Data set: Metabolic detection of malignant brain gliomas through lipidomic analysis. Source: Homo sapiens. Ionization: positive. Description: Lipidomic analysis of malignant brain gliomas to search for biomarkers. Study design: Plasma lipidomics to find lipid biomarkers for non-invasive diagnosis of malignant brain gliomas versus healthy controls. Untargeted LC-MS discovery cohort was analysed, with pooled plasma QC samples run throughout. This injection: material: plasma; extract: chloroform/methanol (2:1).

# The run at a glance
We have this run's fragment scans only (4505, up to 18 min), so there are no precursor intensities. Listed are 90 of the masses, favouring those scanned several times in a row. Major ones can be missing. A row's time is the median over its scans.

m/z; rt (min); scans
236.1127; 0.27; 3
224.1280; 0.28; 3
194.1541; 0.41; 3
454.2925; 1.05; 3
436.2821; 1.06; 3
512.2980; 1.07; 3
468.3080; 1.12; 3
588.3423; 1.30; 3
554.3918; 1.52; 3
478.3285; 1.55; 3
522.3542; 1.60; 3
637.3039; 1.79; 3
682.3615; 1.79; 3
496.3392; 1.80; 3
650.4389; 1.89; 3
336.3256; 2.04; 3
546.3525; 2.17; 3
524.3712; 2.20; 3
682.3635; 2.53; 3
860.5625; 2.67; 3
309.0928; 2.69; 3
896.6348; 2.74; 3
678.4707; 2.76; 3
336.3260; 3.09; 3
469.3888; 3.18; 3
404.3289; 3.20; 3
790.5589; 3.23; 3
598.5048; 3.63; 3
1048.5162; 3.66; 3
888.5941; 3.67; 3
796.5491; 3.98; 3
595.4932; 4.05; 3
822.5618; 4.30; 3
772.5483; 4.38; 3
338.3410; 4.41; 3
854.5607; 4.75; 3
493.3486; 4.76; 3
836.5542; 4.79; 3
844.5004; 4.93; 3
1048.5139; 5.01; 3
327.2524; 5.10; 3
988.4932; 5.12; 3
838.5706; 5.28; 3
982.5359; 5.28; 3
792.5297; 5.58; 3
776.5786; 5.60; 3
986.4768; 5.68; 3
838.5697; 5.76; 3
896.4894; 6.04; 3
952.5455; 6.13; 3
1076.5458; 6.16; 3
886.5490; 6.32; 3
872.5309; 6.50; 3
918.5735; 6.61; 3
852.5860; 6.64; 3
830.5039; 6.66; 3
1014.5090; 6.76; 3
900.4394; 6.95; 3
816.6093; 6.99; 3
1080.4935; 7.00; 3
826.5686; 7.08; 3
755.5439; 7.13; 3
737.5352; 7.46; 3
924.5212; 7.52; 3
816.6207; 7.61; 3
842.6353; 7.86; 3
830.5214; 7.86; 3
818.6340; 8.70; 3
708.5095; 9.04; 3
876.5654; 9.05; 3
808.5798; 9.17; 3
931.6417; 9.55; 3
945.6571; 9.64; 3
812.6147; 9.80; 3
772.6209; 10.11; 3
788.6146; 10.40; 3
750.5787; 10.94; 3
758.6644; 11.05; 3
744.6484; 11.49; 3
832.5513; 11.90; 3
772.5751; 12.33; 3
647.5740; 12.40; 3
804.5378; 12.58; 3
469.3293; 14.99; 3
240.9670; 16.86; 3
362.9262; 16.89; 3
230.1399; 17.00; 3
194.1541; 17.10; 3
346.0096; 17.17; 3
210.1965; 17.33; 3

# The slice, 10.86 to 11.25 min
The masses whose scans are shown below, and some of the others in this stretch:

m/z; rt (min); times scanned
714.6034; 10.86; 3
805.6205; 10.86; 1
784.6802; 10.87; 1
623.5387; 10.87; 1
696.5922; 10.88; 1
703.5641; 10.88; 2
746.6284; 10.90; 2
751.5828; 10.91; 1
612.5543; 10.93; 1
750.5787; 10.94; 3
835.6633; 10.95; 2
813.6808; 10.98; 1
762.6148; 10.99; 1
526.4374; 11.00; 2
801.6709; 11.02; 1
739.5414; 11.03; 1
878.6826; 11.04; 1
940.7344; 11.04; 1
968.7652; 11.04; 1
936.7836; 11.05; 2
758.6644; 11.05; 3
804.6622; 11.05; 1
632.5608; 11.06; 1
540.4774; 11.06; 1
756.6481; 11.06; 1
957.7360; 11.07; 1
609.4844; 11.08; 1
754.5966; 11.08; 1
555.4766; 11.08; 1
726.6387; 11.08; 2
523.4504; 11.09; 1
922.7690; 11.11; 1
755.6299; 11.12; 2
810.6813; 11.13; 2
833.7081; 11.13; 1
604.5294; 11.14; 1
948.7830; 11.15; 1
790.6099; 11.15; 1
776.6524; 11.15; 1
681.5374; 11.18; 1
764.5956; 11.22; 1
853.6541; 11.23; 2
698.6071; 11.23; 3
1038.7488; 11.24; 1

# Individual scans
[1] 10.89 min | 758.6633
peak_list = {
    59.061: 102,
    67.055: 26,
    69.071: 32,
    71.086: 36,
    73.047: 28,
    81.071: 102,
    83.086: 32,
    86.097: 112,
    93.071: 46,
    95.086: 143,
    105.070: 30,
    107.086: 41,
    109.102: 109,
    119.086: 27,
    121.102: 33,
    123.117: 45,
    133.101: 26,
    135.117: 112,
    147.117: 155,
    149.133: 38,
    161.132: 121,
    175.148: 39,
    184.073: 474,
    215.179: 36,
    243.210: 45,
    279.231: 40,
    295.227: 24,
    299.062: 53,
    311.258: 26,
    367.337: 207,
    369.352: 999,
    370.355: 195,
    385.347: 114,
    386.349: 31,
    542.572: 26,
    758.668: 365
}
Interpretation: Fragments with one fitting formula: 161.132 C12H17+, 147.117 C11H15+, 135.117 C10H15+, 109.102 C8H13+, 95.086 C7H11+, 86.097 C5H12N+, 81.071 C6H9+, 59.061 C2H7N2+. Formula: undetermined. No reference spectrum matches.

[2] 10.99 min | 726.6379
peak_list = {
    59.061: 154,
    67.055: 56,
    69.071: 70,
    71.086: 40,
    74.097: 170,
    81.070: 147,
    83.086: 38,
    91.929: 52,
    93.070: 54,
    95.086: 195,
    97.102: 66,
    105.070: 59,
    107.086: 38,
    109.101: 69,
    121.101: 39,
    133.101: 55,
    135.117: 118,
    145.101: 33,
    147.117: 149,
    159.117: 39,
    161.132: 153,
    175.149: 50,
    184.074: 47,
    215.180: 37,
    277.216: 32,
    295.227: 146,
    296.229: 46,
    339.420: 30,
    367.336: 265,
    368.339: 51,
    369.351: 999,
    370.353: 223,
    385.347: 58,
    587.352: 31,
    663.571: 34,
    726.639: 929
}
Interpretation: Likely the lipid CE 20:2;O2 (C47H80O4, [M+NH4]+). Confidence 0.79.
Assigned peaks: 67.055 C5H7+ | 69.071 C5H9+ | 71.086 C5H11+ | 81.070 C6H9+ | 93.070 C7H9+ | 95.086 C7H11+ | 97.102 C7H13+ | 105.070 C8H9+ | 109.101 C8H13+ | 133.101 C10H13+ | 135.117 C10H15+ | 147.117 C11H15+ | 161.132 C12H17+ | 175.149 C13H19+ | 295.227 C18H31O3+ | 367.336 C27H43+ | 369.351 C27H45+ | 385.347 C27H45O+ | 726.639 precursor

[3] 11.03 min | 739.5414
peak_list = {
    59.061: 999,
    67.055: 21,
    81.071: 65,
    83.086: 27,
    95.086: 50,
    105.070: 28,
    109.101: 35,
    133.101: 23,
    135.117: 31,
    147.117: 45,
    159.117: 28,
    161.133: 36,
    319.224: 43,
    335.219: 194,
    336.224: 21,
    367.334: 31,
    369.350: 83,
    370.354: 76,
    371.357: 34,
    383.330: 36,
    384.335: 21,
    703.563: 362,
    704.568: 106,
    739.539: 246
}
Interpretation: Fragments with one fitting formula: 95.086 C7H11+, 81.071 C6H9+, 59.061 C2H7N2+. Formula: undetermined. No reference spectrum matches.

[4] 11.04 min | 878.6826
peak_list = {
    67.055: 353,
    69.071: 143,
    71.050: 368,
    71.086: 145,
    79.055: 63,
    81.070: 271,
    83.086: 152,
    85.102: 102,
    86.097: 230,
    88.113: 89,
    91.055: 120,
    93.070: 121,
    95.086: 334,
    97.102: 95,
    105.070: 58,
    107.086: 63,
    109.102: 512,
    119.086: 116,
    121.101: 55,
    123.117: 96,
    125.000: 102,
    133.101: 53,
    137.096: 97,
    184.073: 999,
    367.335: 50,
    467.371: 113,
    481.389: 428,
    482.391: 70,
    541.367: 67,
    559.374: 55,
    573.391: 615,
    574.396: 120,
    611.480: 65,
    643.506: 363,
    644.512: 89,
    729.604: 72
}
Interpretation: Fragments with one fitting formula: 133.101 C10H13+, 123.117 C9H15+, 121.101 C9H13+, 119.086 C9H11+, 109.102 C8H13+, 107.086 C8H11+, 105.070 C8H9+, 97.102 C7H13+, 95.086 C7H11+, 93.070 C7H9+, 91.055 C7H7+, 88.113 C5H14N+, 86.097 C5H12N+, 85.102 C6H13+, 83.086 C6H11+, 81.070 C6H9+, 79.055 C6H7+, 71.086 C5H11+, 71.050 C4H7O+, 69.071 C5H9+, 67.055 C5H7+. Formula: undetermined. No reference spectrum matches.

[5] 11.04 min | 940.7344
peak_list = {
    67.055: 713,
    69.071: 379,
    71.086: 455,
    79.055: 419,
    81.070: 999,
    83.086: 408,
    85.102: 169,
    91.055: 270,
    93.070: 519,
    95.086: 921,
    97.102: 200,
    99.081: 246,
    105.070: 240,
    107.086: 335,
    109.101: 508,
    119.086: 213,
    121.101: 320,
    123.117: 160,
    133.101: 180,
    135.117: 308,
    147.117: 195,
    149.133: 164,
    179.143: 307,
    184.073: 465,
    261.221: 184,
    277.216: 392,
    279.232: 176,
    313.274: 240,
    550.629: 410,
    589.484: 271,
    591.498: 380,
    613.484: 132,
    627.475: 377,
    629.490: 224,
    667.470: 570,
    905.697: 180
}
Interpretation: Fragments with one fitting formula: 149.133 C11H17+, 147.117 C11H15+, 135.117 C10H15+, 133.101 C10H13+, 123.117 C9H15+, 121.101 C9H13+, 119.086 C9H11+, 109.101 C8H13+, 107.086 C8H11+, 105.070 C8H9+, 97.102 C7H13+, 95.086 C7H11+, 93.070 C7H9+, 91.055 C7H7+, 85.102 C6H13+, 83.086 C6H11+, 81.070 C6H9+, 79.055 C6H7+, 71.086 C5H11+, 69.071 C5H9+, 67.055 C5H7+. Formula: undetermined. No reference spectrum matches.

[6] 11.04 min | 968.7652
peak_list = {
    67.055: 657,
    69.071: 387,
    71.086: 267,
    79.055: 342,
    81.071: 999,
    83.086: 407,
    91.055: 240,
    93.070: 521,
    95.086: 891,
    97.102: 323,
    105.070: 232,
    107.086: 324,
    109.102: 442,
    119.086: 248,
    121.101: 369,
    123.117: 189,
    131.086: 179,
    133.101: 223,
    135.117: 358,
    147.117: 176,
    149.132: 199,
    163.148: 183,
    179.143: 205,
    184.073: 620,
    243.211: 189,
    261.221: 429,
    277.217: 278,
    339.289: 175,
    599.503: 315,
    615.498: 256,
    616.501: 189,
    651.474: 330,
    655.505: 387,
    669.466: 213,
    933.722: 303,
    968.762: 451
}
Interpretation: Fragments with one fitting formula: 163.148 C12H19+, 149.132 C11H17+, 147.117 C11H15+, 135.117 C10H15+, 133.101 C10H13+, 131.086 C10H11+, 123.117 C9H15+, 121.101 C9H13+, 119.086 C9H11+, 109.102 C8H13+, 107.086 C8H11+, 105.070 C8H9+, 97.102 C7H13+, 95.086 C7H11+, 93.070 C7H9+, 91.055 C7H7+, 83.086 C6H11+, 81.071 C6H9+, 79.055 C6H7+, 71.086 C5H11+, 69.071 C5H9+, 67.055 C5H7+. Formula: undetermined. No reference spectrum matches.

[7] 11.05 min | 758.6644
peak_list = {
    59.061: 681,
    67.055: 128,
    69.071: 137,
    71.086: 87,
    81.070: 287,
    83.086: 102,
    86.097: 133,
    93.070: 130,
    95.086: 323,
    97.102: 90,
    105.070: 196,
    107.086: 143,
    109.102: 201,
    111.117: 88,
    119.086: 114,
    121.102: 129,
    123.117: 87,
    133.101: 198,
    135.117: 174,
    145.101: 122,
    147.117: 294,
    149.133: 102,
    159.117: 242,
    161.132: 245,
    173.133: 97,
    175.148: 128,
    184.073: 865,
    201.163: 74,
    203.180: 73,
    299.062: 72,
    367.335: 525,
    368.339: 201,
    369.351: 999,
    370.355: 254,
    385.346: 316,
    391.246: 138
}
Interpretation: Fragments with one fitting formula: 173.133 C13H17+, 161.132 C12H17+, 159.117 C12H15+, 149.133 C11H17+, 147.117 C11H15+, 145.101 C11H13+, 135.117 C10H15+, 133.101 C10H13+, 123.117 C9H15+, 121.102 C9H13+, 119.086 C9H11+, 111.117 C8H15+, 109.102 C8H13+, 107.086 C8H11+, 105.070 C8H9+, 97.102 C7H13+, 95.086 C7H11+, 93.070 C7H9+, 86.097 C5H12N+, 83.086 C6H11+, 81.070 C6H9+, 71.086 C5H11+, 69.071 C5H9+, 67.055 C5H7+, 59.061 C2H7N2+. Formula: undetermined. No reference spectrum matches.

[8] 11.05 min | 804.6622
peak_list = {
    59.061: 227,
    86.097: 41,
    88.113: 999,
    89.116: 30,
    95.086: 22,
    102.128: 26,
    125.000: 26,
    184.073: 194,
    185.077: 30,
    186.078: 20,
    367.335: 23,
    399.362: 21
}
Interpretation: Fragments with one fitting formula: 88.113 C5H14N+, 59.061 C2H7N2+. Formula: undetermined. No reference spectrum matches.

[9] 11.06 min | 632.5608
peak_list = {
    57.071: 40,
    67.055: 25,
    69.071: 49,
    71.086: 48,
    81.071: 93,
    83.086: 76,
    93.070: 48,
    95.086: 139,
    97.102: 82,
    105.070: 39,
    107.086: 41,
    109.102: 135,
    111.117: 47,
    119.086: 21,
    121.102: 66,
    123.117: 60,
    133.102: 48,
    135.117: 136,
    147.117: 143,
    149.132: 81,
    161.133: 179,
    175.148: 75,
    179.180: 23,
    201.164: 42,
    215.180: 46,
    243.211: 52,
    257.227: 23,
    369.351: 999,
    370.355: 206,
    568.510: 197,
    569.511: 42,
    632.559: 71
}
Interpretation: Best ion formula, uncertain: C40H74NO4+. Confidence 0.74.
Assigned peaks: 57.071 C4H9+ | 69.071 C5H9+ | 71.086 C5H11+ | 81.071 C6H9+ | 83.086 C6H11+ | 93.070 C7H9+ | 95.086 C7H11+ | 97.102 C7H13+ | 107.086 C8H11+ | 109.102 C8H13+ | 111.117 C8H15+ | 121.102 C9H13+ | 123.117 C9H15+ | 133.102 C10H13+ | 135.117 C10H15+ | 147.117 C11H15+ | 149.132 C11H17+ | 161.133 C12H17+ | 175.148 C13H19+ | 201.164 C15H21+ | 215.180 C16H23+ | 243.211 C18H27+ | 369.351 C27H45+ | 568.510 C38H66NO2+ | 632.559 precursor

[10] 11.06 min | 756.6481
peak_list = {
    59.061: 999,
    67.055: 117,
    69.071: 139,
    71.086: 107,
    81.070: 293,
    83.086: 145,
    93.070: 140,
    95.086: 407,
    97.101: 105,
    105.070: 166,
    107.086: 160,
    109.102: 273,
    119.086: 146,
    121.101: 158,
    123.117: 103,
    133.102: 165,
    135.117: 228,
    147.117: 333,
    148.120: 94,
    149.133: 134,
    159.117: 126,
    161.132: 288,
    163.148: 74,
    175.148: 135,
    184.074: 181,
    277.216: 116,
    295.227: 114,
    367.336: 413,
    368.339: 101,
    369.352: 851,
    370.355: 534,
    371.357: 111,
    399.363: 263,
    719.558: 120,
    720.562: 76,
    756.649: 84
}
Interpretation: Fragments with one fitting formula: 163.148 C12H19+, 161.132 C12H17+, 159.117 C12H15+, 149.133 C11H17+, 147.117 C11H15+, 135.117 C10H15+, 133.102 C10H13+, 123.117 C9H15+, 121.101 C9H13+, 119.086 C9H11+, 109.102 C8H13+, 107.086 C8H11+, 105.070 C8H9+, 97.101 C7H13+, 95.086 C7H11+, 93.070 C7H9+, 83.086 C6H11+, 81.070 C6H9+, 71.086 C5H11+, 69.071 C5H9+, 67.055 C5H7+, 59.061 C2H7N2+. Formula: undetermined. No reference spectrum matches.

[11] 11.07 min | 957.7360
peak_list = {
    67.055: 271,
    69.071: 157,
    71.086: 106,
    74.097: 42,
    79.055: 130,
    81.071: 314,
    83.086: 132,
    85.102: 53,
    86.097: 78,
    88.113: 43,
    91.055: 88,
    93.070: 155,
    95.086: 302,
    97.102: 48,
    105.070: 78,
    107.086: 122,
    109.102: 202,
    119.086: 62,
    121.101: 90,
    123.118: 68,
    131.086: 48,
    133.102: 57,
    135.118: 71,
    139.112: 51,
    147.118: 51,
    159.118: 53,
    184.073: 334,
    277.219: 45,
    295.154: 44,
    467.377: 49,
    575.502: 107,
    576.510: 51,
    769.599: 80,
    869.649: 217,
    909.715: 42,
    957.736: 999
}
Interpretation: Fragments with one fitting formula: 159.118 C12H15+, 147.118 C11H15+, 135.118 C10H15+, 133.102 C10H13+, 131.086 C10H11+, 123.118 C9H15+, 121.101 C9H13+, 119.086 C9H11+, 109.102 C8H13+, 107.086 C8H11+, 105.070 C8H9+, 97.102 C7H13+, 95.086 C7H11+, 93.070 C7H9+, 91.055 C7H7+, 88.113 C5H14N+, 86.097 C5H12N+, 85.102 C6H13+, 83.086 C6H11+, 81.071 C6H9+, 79.055 C6H7+, 74.097 C4H12N+, 71.086 C5H11+, 69.071 C5H9+, 67.055 C5H7+. Formula: undetermined. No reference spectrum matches.

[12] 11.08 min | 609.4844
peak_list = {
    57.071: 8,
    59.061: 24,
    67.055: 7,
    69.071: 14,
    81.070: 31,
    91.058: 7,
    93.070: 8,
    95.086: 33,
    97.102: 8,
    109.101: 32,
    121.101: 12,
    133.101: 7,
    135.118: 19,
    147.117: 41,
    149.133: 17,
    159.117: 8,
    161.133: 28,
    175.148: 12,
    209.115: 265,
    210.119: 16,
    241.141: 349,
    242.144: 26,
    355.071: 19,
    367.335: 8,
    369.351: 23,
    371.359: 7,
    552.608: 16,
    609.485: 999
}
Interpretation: C38H66NaO4+; most likely C38H66O4 as [M+Na]+. No structure assigned. Confidence 0.82. Likely class: Steroids and steroid derivatives.
Assigned peaks: 69.071 C5H9+ | 81.070 C6H9+ | 95.086 C7H11+ | 109.101 C8H13+ | 135.118 C10H15+ | 147.117 C11H15+ | 149.133 C11H17+ | 161.133 C12H17+ | 209.115 C10H18NaO3+ | 241.141 C11H22NaO4+ | 609.485 precursor

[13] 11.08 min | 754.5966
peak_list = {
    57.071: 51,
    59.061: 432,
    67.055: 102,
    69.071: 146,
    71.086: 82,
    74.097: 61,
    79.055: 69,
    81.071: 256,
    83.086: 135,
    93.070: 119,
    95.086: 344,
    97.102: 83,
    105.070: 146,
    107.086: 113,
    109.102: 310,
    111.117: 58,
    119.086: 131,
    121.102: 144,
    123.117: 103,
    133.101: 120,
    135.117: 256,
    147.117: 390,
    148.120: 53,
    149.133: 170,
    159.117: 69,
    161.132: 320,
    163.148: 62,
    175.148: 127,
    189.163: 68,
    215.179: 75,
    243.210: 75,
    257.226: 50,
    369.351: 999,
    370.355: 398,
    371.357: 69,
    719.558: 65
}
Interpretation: Fragments with one fitting formula: 163.148 C12H19+, 161.132 C12H17+, 159.117 C12H15+, 149.133 C11H17+, 147.117 C11H15+, 135.117 C10H15+, 133.101 C10H13+, 123.117 C9H15+, 121.102 C9H13+, 119.086 C9H11+, 111.117 C8H15+, 109.102 C8H13+, 107.086 C8H11+, 105.070 C8H9+, 97.102 C7H13+, 95.086 C7H11+, 93.070 C7H9+, 83.086 C6H11+, 81.071 C6H9+, 79.055 C6H7+, 74.097 C4H12N+, 71.086 C5H11+, 69.071 C5H9+, 67.055 C5H7+, 59.061 C2H7N2+, 57.071 C4H9+. Formula: undetermined. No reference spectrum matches.

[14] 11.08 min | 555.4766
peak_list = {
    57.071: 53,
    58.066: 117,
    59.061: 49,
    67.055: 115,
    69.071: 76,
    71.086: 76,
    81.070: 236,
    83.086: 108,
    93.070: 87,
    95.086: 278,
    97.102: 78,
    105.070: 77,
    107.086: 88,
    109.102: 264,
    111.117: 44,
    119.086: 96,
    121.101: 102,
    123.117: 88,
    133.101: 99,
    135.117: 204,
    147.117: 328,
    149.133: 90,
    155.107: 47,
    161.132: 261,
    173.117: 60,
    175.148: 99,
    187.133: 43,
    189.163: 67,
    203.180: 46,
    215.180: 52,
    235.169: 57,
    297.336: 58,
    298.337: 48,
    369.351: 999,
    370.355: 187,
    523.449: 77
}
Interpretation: C37H63O3+; most likely C37H62O3 as [M+H]+. No structure assigned. Confidence 0.82.
Assigned peaks: 57.071 C4H9+ | 67.055 C5H7+ | 69.071 C5H9+ | 71.086 C5H11+ | 81.070 C6H9+ | 83.086 C6H11+ | 93.070 C7H9+ | 95.086 C7H11+ | 97.102 C7H13+ | 105.070 C8H9+ | 107.086 C8H11+ | 109.102 C8H13+ | 111.117 C8H15+ | 119.086 C9H11+ | 121.101 C9H13+ | 123.117 C9H15+ | 133.101 C10H13+ | 135.117 C10H15+ | 147.117 C11H15+ | 149.133 C11H17+ | 155.107 C9H15O2+ | 161.132 C12H17+ | 173.117 C9H17O3+ | 175.148 C13H19+ | 187.133 C10H19O3+ | 189.163 C14H21+ | 203.180 C15H23+ | 215.180 C16H23+ | 235.169 C15H23O2+ | 369.351 C27H45+ | 523.449 C36H59O2+

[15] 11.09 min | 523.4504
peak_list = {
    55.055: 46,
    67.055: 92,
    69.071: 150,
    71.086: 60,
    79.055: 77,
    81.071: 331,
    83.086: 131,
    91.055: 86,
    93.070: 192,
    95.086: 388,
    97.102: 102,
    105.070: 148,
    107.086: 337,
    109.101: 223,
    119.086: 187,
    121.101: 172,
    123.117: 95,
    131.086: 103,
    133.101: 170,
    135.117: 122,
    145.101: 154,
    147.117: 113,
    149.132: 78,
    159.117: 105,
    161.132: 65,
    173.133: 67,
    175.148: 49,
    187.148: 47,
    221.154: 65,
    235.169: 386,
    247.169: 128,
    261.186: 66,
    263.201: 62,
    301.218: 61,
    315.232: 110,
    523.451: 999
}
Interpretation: Best ion formula, uncertain: C36H59O2+. This ion alone may not settle the call. Confidence 0.76.
Assigned peaks: 55.055 C4H7+ | 67.055 C5H7+ | 69.071 C5H9+ | 71.086 C5H11+ | 79.055 C6H7+ | 81.071 C6H9+ | 83.086 C6H11+ | 91.055 C7H7+ | 93.070 C7H9+ | 95.086 C7H11+ | 97.102 C7H13+ | 105.070 C8H9+ | 107.086 C8H11+ | 109.101 C8H13+ | 119.086 C9H11+ | 121.101 C9H13+ | 123.117 C9H15+ | 131.086 C10H11+ | 133.101 C10H13+ | 135.117 C10H15+ | 145.101 C11H13+ | 147.117 C11H15+ | 149.132 C11H17+ | 159.117 C12H15+ | 161.132 C12H17+ | 173.133 C13H17+ | 175.148 C13H19+ | 187.148 C14H19+ | 221.154 C14H21O2+ | 235.169 C15H23O2+ | 247.169 C16H23O2+ | 261.186 C17H25O2+ | 263.201 C17H27O2+ | 301.218 C20H29O2+ | 315.232 C21H31O2+ | 523.451 precursor

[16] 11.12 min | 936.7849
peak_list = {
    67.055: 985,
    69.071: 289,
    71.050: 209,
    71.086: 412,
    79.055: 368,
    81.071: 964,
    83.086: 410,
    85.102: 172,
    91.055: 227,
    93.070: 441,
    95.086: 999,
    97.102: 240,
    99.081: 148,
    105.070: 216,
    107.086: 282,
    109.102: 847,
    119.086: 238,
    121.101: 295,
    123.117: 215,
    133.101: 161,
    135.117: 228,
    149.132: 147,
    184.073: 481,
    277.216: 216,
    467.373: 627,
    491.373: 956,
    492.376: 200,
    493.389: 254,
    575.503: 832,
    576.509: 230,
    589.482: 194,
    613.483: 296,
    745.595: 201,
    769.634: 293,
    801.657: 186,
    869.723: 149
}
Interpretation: Fragments with one fitting formula: 149.132 C11H17+, 135.117 C10H15+, 133.101 C10H13+, 123.117 C9H15+, 121.101 C9H13+, 119.086 C9H11+, 109.102 C8H13+, 107.086 C8H11+, 105.070 C8H9+, 99.081 C6H11O+, 97.102 C7H13+, 95.086 C7H11+, 93.070 C7H9+, 91.055 C7H7+, 85.102 C6H13+, 83.086 C6H11+, 81.071 C6H9+, 79.055 C6H7+, 71.086 C5H11+, 71.050 C4H7O+, 69.071 C5H9+, 67.055 C5H7+. Formula: undetermined. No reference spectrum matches.

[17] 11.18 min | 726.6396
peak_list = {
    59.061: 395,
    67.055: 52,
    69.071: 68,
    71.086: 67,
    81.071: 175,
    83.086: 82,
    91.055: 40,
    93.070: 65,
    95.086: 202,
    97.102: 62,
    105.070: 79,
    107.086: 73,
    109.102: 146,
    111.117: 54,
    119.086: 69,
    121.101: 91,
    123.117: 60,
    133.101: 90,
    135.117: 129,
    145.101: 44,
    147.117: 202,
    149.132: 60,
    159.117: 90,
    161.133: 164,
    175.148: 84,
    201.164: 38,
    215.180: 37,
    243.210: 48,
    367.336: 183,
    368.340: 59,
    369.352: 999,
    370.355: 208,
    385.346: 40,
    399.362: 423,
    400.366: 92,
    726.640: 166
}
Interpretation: C47H84NO4+; most likely C47H80O4 as [M+NH4]+. No structure assigned. Confidence 0.90. Likely class: Steroids and steroid derivatives.
Assigned peaks: 67.055 C5H7+ | 69.071 C5H9+ | 71.086 C5H11+ | 81.071 C6H9+ | 83.086 C6H11+ | 93.070 C7H9+ | 95.086 C7H11+ | 97.102 C7H13+ | 105.070 C8H9+ | 107.086 C8H11+ | 109.102 C8H13+ | 111.117 C8H15+ | 119.086 C9H11+ | 121.101 C9H13+ | 123.117 C9H15+ | 133.101 C10H13+ | 135.117 C10H15+ | 145.101 C11H13+ | 147.117 C11H15+ | 149.132 C11H17+ | 159.117 C12H15+ | 161.133 C12H17+ | 175.148 C13H19+ | 243.210 C18H27+ | 367.336 C27H43+ | 369.352 C27H45+ | 385.346 C27H45O+ | 399.362 C28H47O+ | 726.640 precursor

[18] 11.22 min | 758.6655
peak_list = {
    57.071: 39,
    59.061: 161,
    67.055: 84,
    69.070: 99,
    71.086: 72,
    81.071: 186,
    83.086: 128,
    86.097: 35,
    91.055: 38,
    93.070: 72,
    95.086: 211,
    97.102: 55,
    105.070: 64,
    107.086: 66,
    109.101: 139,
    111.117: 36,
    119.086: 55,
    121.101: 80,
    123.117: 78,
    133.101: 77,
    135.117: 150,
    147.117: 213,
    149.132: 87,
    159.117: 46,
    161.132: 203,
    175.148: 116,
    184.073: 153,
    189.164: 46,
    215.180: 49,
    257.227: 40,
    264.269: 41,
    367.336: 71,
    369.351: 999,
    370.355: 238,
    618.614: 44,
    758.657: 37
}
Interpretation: Fragments with one fitting formula: 161.132 C12H17+, 149.132 C11H17+, 147.117 C11H15+, 135.117 C10H15+, 133.101 C10H13+, 123.117 C9H15+, 121.101 C9H13+, 119.086 C9H11+, 109.101 C8H13+, 107.086 C8H11+, 105.070 C8H9+, 97.102 C7H13+, 95.086 C7H11+, 93.070 C7H9+, 83.086 C6H11+, 81.071 C6H9+, 71.086 C5H11+, 69.070 C5H9+, 67.055 C5H7+, 59.061 C2H7N2+. Formula: undetermined. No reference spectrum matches.

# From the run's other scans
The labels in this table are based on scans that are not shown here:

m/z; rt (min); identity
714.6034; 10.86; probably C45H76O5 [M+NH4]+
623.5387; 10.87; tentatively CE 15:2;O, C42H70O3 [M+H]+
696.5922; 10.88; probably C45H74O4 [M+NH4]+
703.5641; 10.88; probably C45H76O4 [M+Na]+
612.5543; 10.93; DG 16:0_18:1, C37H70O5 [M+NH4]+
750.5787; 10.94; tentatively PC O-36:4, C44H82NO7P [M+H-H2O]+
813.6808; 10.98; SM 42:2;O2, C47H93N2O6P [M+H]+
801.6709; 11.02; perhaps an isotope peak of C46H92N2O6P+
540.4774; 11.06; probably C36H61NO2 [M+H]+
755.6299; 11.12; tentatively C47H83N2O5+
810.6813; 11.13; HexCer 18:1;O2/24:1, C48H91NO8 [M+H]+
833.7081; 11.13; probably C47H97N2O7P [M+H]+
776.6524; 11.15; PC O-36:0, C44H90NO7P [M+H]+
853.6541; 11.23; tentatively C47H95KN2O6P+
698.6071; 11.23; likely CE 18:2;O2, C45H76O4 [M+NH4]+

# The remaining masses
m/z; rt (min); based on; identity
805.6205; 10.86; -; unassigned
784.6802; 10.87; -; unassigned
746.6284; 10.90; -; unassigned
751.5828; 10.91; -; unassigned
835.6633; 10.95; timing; probably [M+Na]+ of the molecule that gives 813.6808 (SM 42:2;O2)
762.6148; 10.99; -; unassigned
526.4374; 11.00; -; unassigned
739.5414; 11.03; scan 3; unassigned
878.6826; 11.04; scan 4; unassigned
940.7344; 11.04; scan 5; unassigned
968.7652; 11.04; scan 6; unassigned
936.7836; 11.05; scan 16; unassigned
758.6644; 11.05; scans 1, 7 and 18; unassigned
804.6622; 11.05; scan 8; unassigned
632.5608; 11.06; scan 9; tentatively C40H74NO4+
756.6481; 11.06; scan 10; unassigned
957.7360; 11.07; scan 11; unassigned
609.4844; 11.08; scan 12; probably C38H66O4 [M+Na]+
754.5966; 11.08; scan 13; unassigned
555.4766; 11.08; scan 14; probably C37H62O3 [M+H]+
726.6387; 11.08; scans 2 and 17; likely CE 20:2;O2, C47H80O4 [M+NH4]+
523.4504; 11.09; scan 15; tentatively C36H59O2+
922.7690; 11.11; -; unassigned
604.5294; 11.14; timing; probably [M+NH4]+ of the molecule that gives 609.4844 (C38H66O4)
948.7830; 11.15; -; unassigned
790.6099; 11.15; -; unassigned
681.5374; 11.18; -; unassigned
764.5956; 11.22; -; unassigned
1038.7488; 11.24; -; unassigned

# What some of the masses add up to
- At 10.98 min, 2 masses probably come from one molecule, SM 42:2;O2 (C47H93N2O6P): 813.6808 [M+H]+ and 835.6633 [M+Na]+.
- At 11.08 min, 2 masses probably come from one molecule, C38H66O4: 609.4844 [M+Na]+ and 604.5294 [M+NH4]+.